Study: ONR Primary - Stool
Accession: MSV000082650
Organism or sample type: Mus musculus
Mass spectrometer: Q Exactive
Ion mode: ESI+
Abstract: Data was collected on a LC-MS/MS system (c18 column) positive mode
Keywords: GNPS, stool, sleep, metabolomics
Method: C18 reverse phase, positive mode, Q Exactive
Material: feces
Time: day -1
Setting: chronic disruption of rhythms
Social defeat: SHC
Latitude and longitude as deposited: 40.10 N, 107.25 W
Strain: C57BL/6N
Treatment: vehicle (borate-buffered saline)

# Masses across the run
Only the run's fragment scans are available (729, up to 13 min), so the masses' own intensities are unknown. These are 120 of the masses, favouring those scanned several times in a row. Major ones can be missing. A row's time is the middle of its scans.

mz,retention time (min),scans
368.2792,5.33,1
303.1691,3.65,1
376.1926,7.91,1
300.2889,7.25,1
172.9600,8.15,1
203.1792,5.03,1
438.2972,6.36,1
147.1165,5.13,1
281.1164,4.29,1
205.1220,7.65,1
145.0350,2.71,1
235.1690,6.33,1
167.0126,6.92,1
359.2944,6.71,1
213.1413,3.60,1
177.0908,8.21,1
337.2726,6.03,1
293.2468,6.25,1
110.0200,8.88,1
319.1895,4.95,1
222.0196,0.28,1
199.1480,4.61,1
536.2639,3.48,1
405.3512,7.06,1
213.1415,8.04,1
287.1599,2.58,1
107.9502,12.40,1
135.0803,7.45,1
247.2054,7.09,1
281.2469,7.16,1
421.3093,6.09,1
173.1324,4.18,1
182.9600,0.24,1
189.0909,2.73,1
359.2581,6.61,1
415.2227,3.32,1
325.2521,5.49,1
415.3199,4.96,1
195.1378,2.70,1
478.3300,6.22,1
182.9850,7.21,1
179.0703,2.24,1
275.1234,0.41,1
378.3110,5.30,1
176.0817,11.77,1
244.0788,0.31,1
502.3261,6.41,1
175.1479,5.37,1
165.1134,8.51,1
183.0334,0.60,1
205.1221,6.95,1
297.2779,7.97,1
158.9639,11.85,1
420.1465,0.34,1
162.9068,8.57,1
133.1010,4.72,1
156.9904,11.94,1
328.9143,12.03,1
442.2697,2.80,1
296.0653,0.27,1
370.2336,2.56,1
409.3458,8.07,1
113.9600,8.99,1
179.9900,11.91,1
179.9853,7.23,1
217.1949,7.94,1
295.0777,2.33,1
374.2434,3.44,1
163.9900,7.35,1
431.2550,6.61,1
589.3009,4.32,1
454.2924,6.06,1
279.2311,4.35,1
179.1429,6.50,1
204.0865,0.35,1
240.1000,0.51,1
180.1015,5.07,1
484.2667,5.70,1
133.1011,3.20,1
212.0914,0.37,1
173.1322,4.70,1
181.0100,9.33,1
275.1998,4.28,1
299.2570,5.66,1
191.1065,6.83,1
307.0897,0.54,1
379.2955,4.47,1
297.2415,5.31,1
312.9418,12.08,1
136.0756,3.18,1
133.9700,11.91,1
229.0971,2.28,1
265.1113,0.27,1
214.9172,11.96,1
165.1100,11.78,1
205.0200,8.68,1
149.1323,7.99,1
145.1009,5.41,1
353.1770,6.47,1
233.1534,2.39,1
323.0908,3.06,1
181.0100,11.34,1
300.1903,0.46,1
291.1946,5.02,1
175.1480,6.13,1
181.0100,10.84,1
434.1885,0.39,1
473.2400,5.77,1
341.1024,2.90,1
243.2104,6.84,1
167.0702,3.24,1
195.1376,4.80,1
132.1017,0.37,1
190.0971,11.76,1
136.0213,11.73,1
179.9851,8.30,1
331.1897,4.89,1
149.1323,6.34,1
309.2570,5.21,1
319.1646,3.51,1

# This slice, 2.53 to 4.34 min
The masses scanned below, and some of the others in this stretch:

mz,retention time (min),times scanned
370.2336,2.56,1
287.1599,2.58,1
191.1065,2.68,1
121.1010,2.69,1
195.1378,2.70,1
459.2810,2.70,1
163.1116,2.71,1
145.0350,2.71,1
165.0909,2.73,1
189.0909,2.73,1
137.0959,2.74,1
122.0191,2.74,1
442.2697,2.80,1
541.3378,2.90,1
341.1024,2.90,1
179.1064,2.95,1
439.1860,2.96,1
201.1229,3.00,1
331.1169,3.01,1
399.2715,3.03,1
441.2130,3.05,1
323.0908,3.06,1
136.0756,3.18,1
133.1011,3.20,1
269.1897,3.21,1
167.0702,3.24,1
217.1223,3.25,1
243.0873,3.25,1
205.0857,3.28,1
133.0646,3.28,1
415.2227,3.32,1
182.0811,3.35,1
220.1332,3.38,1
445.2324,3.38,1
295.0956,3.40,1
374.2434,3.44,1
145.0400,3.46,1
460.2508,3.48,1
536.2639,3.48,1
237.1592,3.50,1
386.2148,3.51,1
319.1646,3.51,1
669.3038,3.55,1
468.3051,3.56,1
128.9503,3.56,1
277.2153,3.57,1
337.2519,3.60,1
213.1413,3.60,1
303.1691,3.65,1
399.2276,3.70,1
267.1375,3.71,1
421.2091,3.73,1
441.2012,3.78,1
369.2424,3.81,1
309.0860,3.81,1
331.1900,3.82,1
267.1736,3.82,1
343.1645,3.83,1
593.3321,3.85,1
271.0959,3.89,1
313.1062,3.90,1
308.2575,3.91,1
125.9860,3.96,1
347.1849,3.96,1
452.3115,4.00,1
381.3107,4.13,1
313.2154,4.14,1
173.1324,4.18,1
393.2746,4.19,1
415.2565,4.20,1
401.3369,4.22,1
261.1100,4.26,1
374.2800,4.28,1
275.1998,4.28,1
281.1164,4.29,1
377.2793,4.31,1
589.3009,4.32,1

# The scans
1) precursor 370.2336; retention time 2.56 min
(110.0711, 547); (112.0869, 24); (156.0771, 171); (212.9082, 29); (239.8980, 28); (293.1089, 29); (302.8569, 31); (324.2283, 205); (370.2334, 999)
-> Tentative composition C18H32N3O5+. Estimated probability 0.84.
Fragment ions:
110.0711 C5H8N3+
112.0869 C5H10N3+
156.0771 C6H10N3O2+
324.2283 C17H30N3O3+ (loss of CH2O2)
370.2334 C18H32N3O5+ precursor

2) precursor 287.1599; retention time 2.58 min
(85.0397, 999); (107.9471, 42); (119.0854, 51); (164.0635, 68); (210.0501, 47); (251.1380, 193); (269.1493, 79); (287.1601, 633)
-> Ion C13H23N2O5+, likely [M+H]+ of C13H22N2O5; structure open. Estimated probability 0.82.
Structure candidates for C13H22N2O5 [M+H]+, most likely first:
O=C(O)CCCCCCCC(C(=O)O)C1CNC(=O)N1 (in silico) 13%
not listed 87%
Fragment ions:
85.0397 C3H5N2O+
119.0854 C9H11+
251.1380 C13H19N2O3+ (loss of 2 H2O)
269.1493 C13H21N2O4+ (loss of H2O)
287.1601 C13H23N2O5+ precursor

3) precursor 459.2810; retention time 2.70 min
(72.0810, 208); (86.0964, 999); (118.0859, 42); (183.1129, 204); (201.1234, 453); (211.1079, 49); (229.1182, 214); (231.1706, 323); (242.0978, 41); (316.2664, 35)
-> Ion C21H39N4O7+, likely [M+H]+ of C21H38N4O7; structure open. Estimated probability 0.97.
Structure candidates for C21H38N4O7 [M+H]+, most likely first:
CC(C)CC(NC(=O)C(NC(=O)C(N)CCC(=O)O)C(C)C)C(=O)NC(C(=O)O)C(C)C (in silico) 16%
not listed 84%
Fragment ions:
72.0810 C4H10N+
86.0964 C5H12N+
118.0859 C5H12NO2+
183.1129 C9H15N2O2+
201.1234 C9H17N2O3+
211.1079 C10H15N2O3+
229.1182 C10H17N2O4+
231.1706 C11H23N2O3+
242.0978 C6H16N3O7+

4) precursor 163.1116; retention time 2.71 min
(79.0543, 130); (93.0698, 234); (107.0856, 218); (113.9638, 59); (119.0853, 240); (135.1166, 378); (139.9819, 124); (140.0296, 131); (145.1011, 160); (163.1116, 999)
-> Ion formula C11H15O+; adduct and structure open. Estimated probability 1.00.
Fragment ions:
79.0543 C6H7+ (loss of C5H8O)
93.0698 C7H9+ (loss of C4H6O)
107.0856 C8H11+ (loss of C3H4O)
119.0853 C9H11+ (loss of C2H4O)
135.1166 C10H15+ (loss of CO)
145.1011 C11H13+ (loss of H2O)
163.1116 C11H15O+ precursor

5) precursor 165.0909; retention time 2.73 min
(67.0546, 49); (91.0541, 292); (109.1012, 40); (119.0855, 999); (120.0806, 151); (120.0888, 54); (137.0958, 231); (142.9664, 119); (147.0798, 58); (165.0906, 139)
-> Precursor ion composition C10H13O2+; no structure assigned.
Fragment ions:
67.0546 C5H7+ (loss of C5H6O2)
91.0541 C7H7+ (loss of C3H6O2)
109.1012 C8H13+ (loss of C2O2)
119.0855 C9H11+ (loss of CH2O2)
137.0958 C9H13O+ (loss of CO)
147.0798 C10H11O+ (loss of H2O)
165.0906 C10H13O2+ precursor

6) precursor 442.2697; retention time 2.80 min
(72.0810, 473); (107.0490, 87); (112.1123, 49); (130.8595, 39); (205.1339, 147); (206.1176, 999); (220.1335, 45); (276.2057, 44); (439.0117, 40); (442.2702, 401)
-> Ion C25H36N3O4+, likely [M+H]+ of C25H35N3O4; structure open. Estimated probability 0.94.
Structure candidates for C25H35N3O4 [M+H]+, most likely first:
NCCCCN(CCCNC(=O)CCc1ccc(O)cc1)C(=O)CCc1ccc(O)cc1 (in silico) 17%
O=C(CCc1ccc(O)cc1)NCCCCNCCCNC(=O)CCc1ccc(O)cc1 (in silico) 3%
not listed 80%
Fragment ions:
72.0810 C4H10N+
107.0490 C7H7O+
112.1123 C7H14N+
205.1339 C12H17N2O+
206.1176 C12H16NO2+
220.1335 C13H18NO2+
442.2702 C25H36N3O4+ precursor

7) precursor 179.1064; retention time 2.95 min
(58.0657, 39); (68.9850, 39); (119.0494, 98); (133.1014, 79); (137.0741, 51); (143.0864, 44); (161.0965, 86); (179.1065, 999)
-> Ion C11H15O2+, likely [M+H]+ of C11H14O2; structure open. Estimated probability 0.92.
Structure candidates for C11H14O2 [M+H]+, most likely first:
7-hydroxytricyclo[5.3.1.04,11]undec-3-en-2-one, O=C1C=C2CCC3(O)CCCC1C23 9%
4,8-dimethyl-1-oxaspiro[4.5]deca-3,7-dien-2-one, CC1=CCC2(CC1)OC(=O)C=C2C 5%
Desoxygaliellalactone, CC1C=C2C(=O)OC3CCC(C1)C23 5%
not listed 81%
Fragment ions:
119.0494 C8H7O+ (loss of C3H8O)
133.1014 C10H13+ (loss of CH2O2)
143.0864 C11H11+ (loss of 2 H2O)
161.0965 C11H13O+ (loss of H2O)
179.1065 C11H15O2+ precursor

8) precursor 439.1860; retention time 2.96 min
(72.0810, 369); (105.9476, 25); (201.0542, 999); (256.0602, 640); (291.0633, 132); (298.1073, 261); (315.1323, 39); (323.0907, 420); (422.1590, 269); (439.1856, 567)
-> Tentative composition C24H27N2O6+. Estimated probability 0.88.
Fragment ions:
72.0810 C4H10N+
201.0542 C12H9O3+
256.0602 C14H10NO4+
298.1073 C17H16NO4+
323.0907 C19H15O5+
422.1590 C24H24NO6+ (loss of NH3)
439.1856 C24H27N2O6+ precursor

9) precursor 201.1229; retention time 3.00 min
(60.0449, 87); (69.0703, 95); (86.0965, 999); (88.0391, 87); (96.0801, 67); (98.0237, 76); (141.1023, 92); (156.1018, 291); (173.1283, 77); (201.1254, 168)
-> Ion formula C9H17N2O3+; adduct and structure open. Estimated probability 0.98.
Fragment ions:
60.0449 C2H6NO+
69.0703 C5H9+
86.0965 C5H12N+
88.0391 C3H6NO2+
96.0801 C6H10N+
98.0237 C4H4NO2+
141.1023 C7H13N2O+ (loss of C2H4O2)
156.1018 C8H14NO2+ (loss of CH3NO)
173.1283 C8H17N2O2+ (loss of CO)
201.1254 C9H17N2O3+ precursor

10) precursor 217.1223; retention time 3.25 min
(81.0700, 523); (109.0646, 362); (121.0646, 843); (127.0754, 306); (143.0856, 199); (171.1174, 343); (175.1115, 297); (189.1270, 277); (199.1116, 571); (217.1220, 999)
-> Ion formula C14H17O2+; adduct and structure open. Estimated probability 0.99.
Fragment ions:
81.0700 C6H9+
109.0646 C7H9O+
121.0646 C8H9O+ (loss of C6H8O)
127.0754 C7H11O2+ (loss of C7H6)
143.0856 C11H11+ (loss of C3H6O2)
171.1174 C13H15+ (loss of CH2O2)
175.1115 C12H15O+ (loss of C2H2O)
189.1270 C13H17O+ (loss of CO)
199.1116 C14H15O+ (loss of H2O)
217.1220 C14H17O2+ precursor

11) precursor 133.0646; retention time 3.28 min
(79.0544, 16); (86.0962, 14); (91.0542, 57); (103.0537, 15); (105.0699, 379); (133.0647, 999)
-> Ion formula C9H9O+; adduct and structure open. Estimated probability 1.00.
Fragment ions:
79.0544 C6H7+ (loss of C3H2O)
91.0542 C7H7+ (loss of C2H2O)
105.0699 C8H9+ (loss of CO)
133.0647 C9H9O+ precursor

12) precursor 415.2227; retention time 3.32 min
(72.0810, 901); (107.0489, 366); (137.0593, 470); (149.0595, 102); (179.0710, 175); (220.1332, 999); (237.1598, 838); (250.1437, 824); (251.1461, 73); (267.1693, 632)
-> Ion C23H31N2O5+, likely [M+H]+ of C23H30N2O5; structure open. Estimated probability 0.98. Class: Phenols.
Structure candidates for C23H30N2O5 [M+H]+, most likely first:
COc1cc(CCC(=O)NCCCCNC(=O)CCc2ccc(O)cc2)ccc1O (in silico) 20%
not listed 80%
Fragment ions:
72.0810 C4H10N+
107.0489 C7H7O+
137.0593 C8H9O2+
149.0595 C9H9O2+
179.0710 C10H11O3+
220.1332 C13H18NO2+
237.1598 C13H21N2O2+
250.1437 C14H20NO3+
267.1693 C14H23N2O3+

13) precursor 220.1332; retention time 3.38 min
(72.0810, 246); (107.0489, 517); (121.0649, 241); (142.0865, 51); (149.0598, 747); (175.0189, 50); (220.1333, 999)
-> Ion formula C13H18NO2+; adduct and structure open. Estimated probability 1.00.
Fragment ions:
72.0810 C4H10N+
107.0489 C7H7O+
121.0649 C8H9O+ (loss of C5H9NO)
142.0865 C7H12NO2+ (loss of C6H6)
149.0598 C9H9O2+ (loss of C4H9N)
220.1333 C13H18NO2+ precursor

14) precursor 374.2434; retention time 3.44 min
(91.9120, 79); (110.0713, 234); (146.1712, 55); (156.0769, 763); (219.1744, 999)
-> Ion C21H32N3O3+, likely [M+H]+ of C21H31N3O3; structure open. Estimated probability 0.98.
Structure candidates for C21H31N3O3 [M+H]+, most likely first:
CC(C)(C)c1cc(CNC(Cc2cnc[nH]2)C(=O)O)cc(C(C)(C)C)c1O (in silico) 20%
not listed 80%
Fragment ions:
110.0713 C5H8N3+
156.0769 C6H10N3O2+
219.1744 C15H23O+

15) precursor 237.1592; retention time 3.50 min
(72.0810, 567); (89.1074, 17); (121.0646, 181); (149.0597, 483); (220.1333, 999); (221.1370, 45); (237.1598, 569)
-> Ion formula C13H21N2O2+; adduct and structure open. Estimated probability 1.00.
Fragment ions:
72.0810 C4H10N+
121.0646 C8H9O+
149.0597 C9H9O2+ (loss of C4H12N2)
220.1333 C13H18NO2+ (loss of NH3)
237.1598 C13H21N2O2+ precursor

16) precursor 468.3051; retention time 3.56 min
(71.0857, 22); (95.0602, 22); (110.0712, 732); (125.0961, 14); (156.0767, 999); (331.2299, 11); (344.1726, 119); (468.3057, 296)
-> Ion C24H42N3O6+, likely [M+H]+ of C24H41N3O6; structure open. Estimated probability 0.96.
Fragment ions:
110.0712 C5H8N3+
156.0767 C6H10N3O2+
468.3057 C24H42N3O6+ precursor

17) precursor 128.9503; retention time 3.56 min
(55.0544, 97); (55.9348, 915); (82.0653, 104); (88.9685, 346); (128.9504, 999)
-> Tentative composition C2H3Cl2O2+.

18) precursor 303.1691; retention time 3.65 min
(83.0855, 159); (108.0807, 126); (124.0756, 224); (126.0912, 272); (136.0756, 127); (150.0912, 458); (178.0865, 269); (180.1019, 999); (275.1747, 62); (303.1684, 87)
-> Ion formula C17H23N2O3+; adduct and structure open. Estimated probability 0.98.
Fragment ions:
83.0855 C6H11+
108.0807 C7H10N+
124.0756 C7H10NO+
126.0912 C7H12NO+
136.0756 C8H10NO+
150.0912 C9H12NO+
178.0865 C10H12NO2+
180.1019 C10H14NO2+
275.1747 C16H23N2O2+ (loss of CO)
303.1684 C17H23N2O3+ precursor

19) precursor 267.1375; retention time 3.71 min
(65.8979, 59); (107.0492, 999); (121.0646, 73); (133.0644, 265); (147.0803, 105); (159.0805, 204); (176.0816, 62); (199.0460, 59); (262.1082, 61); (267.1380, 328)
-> Ion formula C18H19O2+; adduct and structure open. Estimated probability 1.00.
Fragment ions:
107.0492 C7H7O+
121.0646 C8H9O+
133.0644 C9H9O+
147.0803 C10H11O+
159.0805 C11H11O+
267.1380 C18H19O2+ precursor

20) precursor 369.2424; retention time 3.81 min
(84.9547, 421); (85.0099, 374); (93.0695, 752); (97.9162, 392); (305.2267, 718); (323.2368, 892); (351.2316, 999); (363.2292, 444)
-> Ion formula C24H33O3+; adduct and structure open. Estimated probability 0.94.
Fragment ions:
93.0695 C7H9+
305.2267 C23H29+ (loss of CH2O2 + H2O)
323.2368 C23H31O+ (loss of CH2O2)
351.2316 C24H31O2+ (loss of H2O)

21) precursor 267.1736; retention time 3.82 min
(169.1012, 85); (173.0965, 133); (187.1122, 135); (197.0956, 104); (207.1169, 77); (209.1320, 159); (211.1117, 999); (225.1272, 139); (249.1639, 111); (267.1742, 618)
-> Ion formula C19H23O+; adduct and structure open. Estimated probability 0.99.
Fragment ions:
169.1012 C13H13+ (loss of C6H10O)
173.0965 C12H13O+ (loss of C7H10)
187.1122 C13H15O+ (loss of C6H8)
197.0956 C14H13O+ (loss of C5H10)
207.1169 C16H15+ (loss of C3H8O)
209.1320 C16H17+ (loss of C3H6O)
211.1117 C15H15O+ (loss of C4H8)
225.1272 C16H17O+ (loss of C3H6)
249.1639 C19H21+ (loss of H2O)
267.1742 C19H23O+ precursor

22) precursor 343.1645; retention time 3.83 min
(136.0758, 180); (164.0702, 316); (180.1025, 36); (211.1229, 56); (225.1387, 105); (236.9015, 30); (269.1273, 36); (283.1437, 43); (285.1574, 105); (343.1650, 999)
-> Ion C19H23N2O4+, likely [M+H]+ of C19H22N2O4; structure open. A better scan would help confirm this. Estimated probability 0.72.
Fragment ions:
136.0758 C8H10NO+
164.0702 C9H10NO2+
180.1025 C10H14NO2+
211.1229 C14H15N2+
225.1387 C15H17N2+
283.1437 C17H19N2O2+ (loss of C2H4O2)
343.1650 C19H23N2O4+ precursor

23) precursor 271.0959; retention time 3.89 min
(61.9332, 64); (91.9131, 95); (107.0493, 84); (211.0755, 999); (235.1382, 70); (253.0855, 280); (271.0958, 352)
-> Ion formula C16H15O4+; adduct and structure open. Estimated probability 0.98.
Fragment ions:
107.0493 C7H7O+
211.0755 C14H11O2+ (loss of C2H4O2)
253.0855 C16H13O3+ (loss of H2O)
271.0958 C16H15O4+ precursor

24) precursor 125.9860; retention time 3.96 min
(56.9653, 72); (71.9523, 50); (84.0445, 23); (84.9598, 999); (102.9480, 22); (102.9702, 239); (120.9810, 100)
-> Probably not a sample metabolite as such: calcium adduct ion, CaC3H4NO2+. Estimated probability 0.65.

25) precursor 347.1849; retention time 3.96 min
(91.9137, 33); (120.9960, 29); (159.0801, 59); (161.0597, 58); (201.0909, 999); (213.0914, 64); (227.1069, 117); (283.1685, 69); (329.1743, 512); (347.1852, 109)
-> Ion formula C20H27O5+; adduct and structure open. Estimated probability 1.00. Class: Prenol lipids.
Fragment ions:
159.0801 C11H11O+
161.0597 C10H9O2+
201.0909 C13H13O2+
213.0914 C14H13O2+
227.1069 C15H15O2+
283.1685 C19H23O2+ (loss of CH2O2 + H2O)
329.1743 C20H25O4+ (loss of H2O)
347.1852 C20H27O5+ precursor

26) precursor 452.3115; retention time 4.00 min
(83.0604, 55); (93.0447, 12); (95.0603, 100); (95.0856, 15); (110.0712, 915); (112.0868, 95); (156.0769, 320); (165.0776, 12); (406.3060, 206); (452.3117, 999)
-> Ion C24H42N3O5+, likely [M+H]+ of C24H41N3O5; structure open. Estimated probability 0.92.
Structure candidates for C24H41N3O5 [M+H]+, most likely first:
O=C(O)CCCCCCCCCCCCCCCCC(=O)NC(Cc1cnc[nH]1)C(=O)O (in silico) 9%
O=C(CCCCCCCC1OC1CCCCCCCCO)NC(Cc1cnc[nH]1)C(=O)O (in silico) 5%
not listed 86%
Fragment ions:
83.0604 C4H7N2+
95.0603 C5H7N2+
110.0712 C5H8N3+
112.0868 C5H10N3+
156.0769 C6H10N3O2+
406.3060 C23H40N3O3+ (loss of CH2O2)
452.3117 C24H42N3O5+ precursor

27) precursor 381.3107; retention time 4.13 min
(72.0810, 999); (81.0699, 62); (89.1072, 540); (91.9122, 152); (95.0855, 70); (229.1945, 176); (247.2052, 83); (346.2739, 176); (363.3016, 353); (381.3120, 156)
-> Ion C22H41N2O3+, likely [M+H]+ of C22H40N2O3; structure open. Estimated probability 0.80.
Structure candidates for C22H40N2O3 [M+H]+, most likely first:
CCCCCC(O)C=CC1CCC(=O)C1CCCCC(=O)NCCCCN (in silico) 11%
not listed 89%
Fragment ions:
72.0810 C4H10N+
81.0699 C6H9+
89.1072 C4H13N2+
95.0855 C7H11+
247.2052 C17H27O+
346.2739 C22H36NO2+ (loss of H2O + NH3)
363.3016 C22H39N2O2+ (loss of H2O)
381.3120 C22H41N2O3+ precursor

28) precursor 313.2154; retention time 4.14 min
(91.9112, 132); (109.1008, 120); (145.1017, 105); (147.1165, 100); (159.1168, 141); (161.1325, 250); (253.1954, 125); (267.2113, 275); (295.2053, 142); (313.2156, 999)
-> Ion formula C21H29O2+; adduct and structure open. Estimated probability 0.99.
Fragment ions:
109.1008 C8H13+
145.1017 C11H13+
147.1165 C11H15+
159.1168 C12H15+
161.1325 C12H17+
253.1954 C19H25+ (loss of C2H4O2)
267.2113 C20H27+ (loss of CH2O2)
295.2053 C21H27O+ (loss of H2O)
313.2156 C21H29O2+ precursor

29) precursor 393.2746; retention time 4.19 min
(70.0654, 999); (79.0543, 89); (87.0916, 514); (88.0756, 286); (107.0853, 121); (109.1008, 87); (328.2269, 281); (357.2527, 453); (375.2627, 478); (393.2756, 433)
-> Ion C22H37N2O4+, likely [M+H]+ of C22H36N2O4; structure open. Estimated probability 0.83.
Fragment ions:
70.0654 C4H8N+
79.0543 C6H7+
87.0916 C4H11N2+
88.0756 C4H10NO+
107.0853 C8H11+
109.1008 C8H13+
328.2269 C21H30NO2+
357.2527 C22H33N2O2+ (loss of 2 H2O)
375.2627 C22H35N2O3+ (loss of H2O)
393.2756 C22H37N2O4+ precursor

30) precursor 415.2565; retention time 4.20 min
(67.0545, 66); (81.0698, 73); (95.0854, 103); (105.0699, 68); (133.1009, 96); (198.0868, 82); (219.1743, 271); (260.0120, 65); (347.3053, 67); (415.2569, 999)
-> Comes out with scan 29, and the two masses fit one molecule, C22H36N2O4, as [M+H]+ there and [M+Na]+ here. So this ion is probably C22H36N2NaO4+.
Fragment ions:
67.0545 C5H7+
81.0698 C6H9+
95.0854 C7H11+
105.0699 C8H9+
133.1009 C10H13+
219.1743 C15H23O+
415.2569 C22H36N2NaO4+ precursor

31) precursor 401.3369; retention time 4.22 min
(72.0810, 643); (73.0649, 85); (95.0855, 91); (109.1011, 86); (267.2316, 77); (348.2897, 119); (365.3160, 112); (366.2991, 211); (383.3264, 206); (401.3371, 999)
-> Ion C22H45N2O4+, likely [M+H]+ of C22H44N2O4; structure open. Estimated probability 0.95.
Fragment ions:
72.0810 C4H10N+
73.0649 C4H9O+
95.0855 C7H11+
109.1011 C8H13+
267.2316 C17H31O2+
348.2897 C22H38NO2+ (loss of 2 H2O + NH3)
365.3160 C22H41N2O2+ (loss of 2 H2O)
366.2991 C22H40NO3+ (loss of H2O + NH3)
383.3264 C22H43N2O3+ (loss of H2O)
401.3371 C22H45N2O4+ precursor

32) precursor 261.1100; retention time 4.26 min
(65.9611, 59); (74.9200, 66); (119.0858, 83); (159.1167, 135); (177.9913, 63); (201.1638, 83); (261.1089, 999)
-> Tentative composition C13H18NaO4+. A better scan would help confirm this.

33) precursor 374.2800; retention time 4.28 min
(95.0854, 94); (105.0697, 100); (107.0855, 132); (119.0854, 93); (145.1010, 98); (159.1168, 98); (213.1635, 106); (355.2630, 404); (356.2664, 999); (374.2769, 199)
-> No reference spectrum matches. No formula scored well. Low-mass fragments fit 159.1168 C12H15+, 145.1010 C11H13+, 119.0854 C9H11+, 107.0855 C8H11+, 105.0697 C8H9+, 95.0854 C7H11+.

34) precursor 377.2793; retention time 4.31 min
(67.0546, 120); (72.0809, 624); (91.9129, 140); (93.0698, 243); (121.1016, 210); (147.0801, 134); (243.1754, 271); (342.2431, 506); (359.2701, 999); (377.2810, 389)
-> Ion C22H37N2O3+, likely [M+H]+ of C22H36N2O3; structure open. Estimated probability 0.90.
Fragment ions:
67.0546 C5H7+
72.0809 C4H10N+
93.0698 C7H9+
121.1016 C9H13+
147.0801 C10H11O+
342.2431 C22H32NO2+ (loss of H2O + NH3)
359.2701 C22H35N2O2+ (loss of H2O)
377.2810 C22H37N2O3+ precursor

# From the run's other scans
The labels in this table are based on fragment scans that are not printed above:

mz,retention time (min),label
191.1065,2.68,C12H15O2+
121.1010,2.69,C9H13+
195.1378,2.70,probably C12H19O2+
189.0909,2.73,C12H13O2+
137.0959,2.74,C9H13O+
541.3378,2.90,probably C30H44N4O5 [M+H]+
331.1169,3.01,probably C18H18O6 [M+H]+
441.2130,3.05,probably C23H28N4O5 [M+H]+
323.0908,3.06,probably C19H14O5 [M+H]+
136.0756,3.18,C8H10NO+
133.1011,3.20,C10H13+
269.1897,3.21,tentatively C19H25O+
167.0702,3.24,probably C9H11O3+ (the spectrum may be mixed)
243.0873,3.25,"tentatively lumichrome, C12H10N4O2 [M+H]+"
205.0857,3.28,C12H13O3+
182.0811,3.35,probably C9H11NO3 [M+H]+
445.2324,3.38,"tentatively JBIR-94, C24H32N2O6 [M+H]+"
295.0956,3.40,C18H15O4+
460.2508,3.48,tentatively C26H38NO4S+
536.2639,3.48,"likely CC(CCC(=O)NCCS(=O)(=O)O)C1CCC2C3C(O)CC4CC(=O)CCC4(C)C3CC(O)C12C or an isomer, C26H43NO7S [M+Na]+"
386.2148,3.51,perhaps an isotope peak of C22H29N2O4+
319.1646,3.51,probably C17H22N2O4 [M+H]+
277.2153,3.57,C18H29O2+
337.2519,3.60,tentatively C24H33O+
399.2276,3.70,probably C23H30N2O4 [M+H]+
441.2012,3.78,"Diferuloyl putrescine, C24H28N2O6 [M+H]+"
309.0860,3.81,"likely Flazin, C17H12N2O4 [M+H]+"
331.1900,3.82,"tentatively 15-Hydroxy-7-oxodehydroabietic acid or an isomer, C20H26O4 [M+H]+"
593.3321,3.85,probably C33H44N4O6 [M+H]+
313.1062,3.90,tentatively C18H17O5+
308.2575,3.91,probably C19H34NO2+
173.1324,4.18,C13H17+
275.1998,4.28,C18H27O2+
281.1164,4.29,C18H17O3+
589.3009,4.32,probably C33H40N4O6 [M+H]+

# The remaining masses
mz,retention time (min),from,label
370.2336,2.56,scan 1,tentatively C18H32N3O5+
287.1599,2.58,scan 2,probably C13H22N2O5 [M+H]+
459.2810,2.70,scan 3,probably C21H38N4O7 [M+H]+
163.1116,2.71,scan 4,C11H15O+
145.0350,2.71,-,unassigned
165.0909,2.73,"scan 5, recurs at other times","C10H13O2+ (perhaps background, or a peak's tail)"
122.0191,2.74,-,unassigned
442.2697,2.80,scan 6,probably C25H35N3O4 [M+H]+
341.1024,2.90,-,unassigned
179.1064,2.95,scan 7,probably C11H14O2 [M+H]+
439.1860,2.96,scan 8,tentatively C24H27N2O6+
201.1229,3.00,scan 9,C9H17N2O3+
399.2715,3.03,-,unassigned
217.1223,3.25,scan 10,C14H17O2+
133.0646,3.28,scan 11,C9H9O+
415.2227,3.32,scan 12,probably C23H30N2O5 [M+H]+
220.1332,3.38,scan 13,C13H18NO2+
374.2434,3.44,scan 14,probably C21H31N3O3 [M+H]+
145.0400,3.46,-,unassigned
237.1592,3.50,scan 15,C13H21N2O2+
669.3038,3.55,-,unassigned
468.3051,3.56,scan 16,probably C24H41N3O6 [M+H]+
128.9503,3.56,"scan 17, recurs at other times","tentatively C2H3Cl2O2+ (perhaps background, or a peak's tail)"
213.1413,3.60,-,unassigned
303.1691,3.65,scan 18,C17H23N2O3+
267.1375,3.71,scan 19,C18H19O2+
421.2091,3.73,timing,probably [M+Na]+ of the molecule that gives 399.2276 (C23H30N2O4)
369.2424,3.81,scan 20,C24H33O3+
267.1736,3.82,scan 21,C19H23O+
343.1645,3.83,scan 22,probably C19H22N2O4 [M+H]+
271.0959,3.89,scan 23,C16H15O4+
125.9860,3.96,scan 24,probably a calcium adduct ion
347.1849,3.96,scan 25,C20H27O5+
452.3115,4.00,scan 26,probably C24H41N3O5 [M+H]+
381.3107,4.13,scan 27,probably C22H40N2O3 [M+H]+
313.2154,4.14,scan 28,C21H29O2+
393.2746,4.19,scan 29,probably C22H36N2O4 [M+H]+
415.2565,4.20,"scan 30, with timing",probably [M+Na]+ of the molecule that gives 393.2746 (C22H36N2O4)
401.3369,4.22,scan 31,probably C22H44N2O4 [M+H]+
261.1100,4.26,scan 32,tentatively C13H18NaO4+
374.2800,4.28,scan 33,unassigned
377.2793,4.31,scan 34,probably C22H36N2O3 [M+H]+

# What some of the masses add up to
- At 3.70 min, 2 masses probably come from one molecule, C23H30N2O4: 399.2276 [M+H]+ and 421.2091 [M+Na]+.
- At 4.19 min, 2 masses probably come from one molecule, C22H36N2O4: 393.2746 [M+H]+ and 415.2565 [M+Na]+.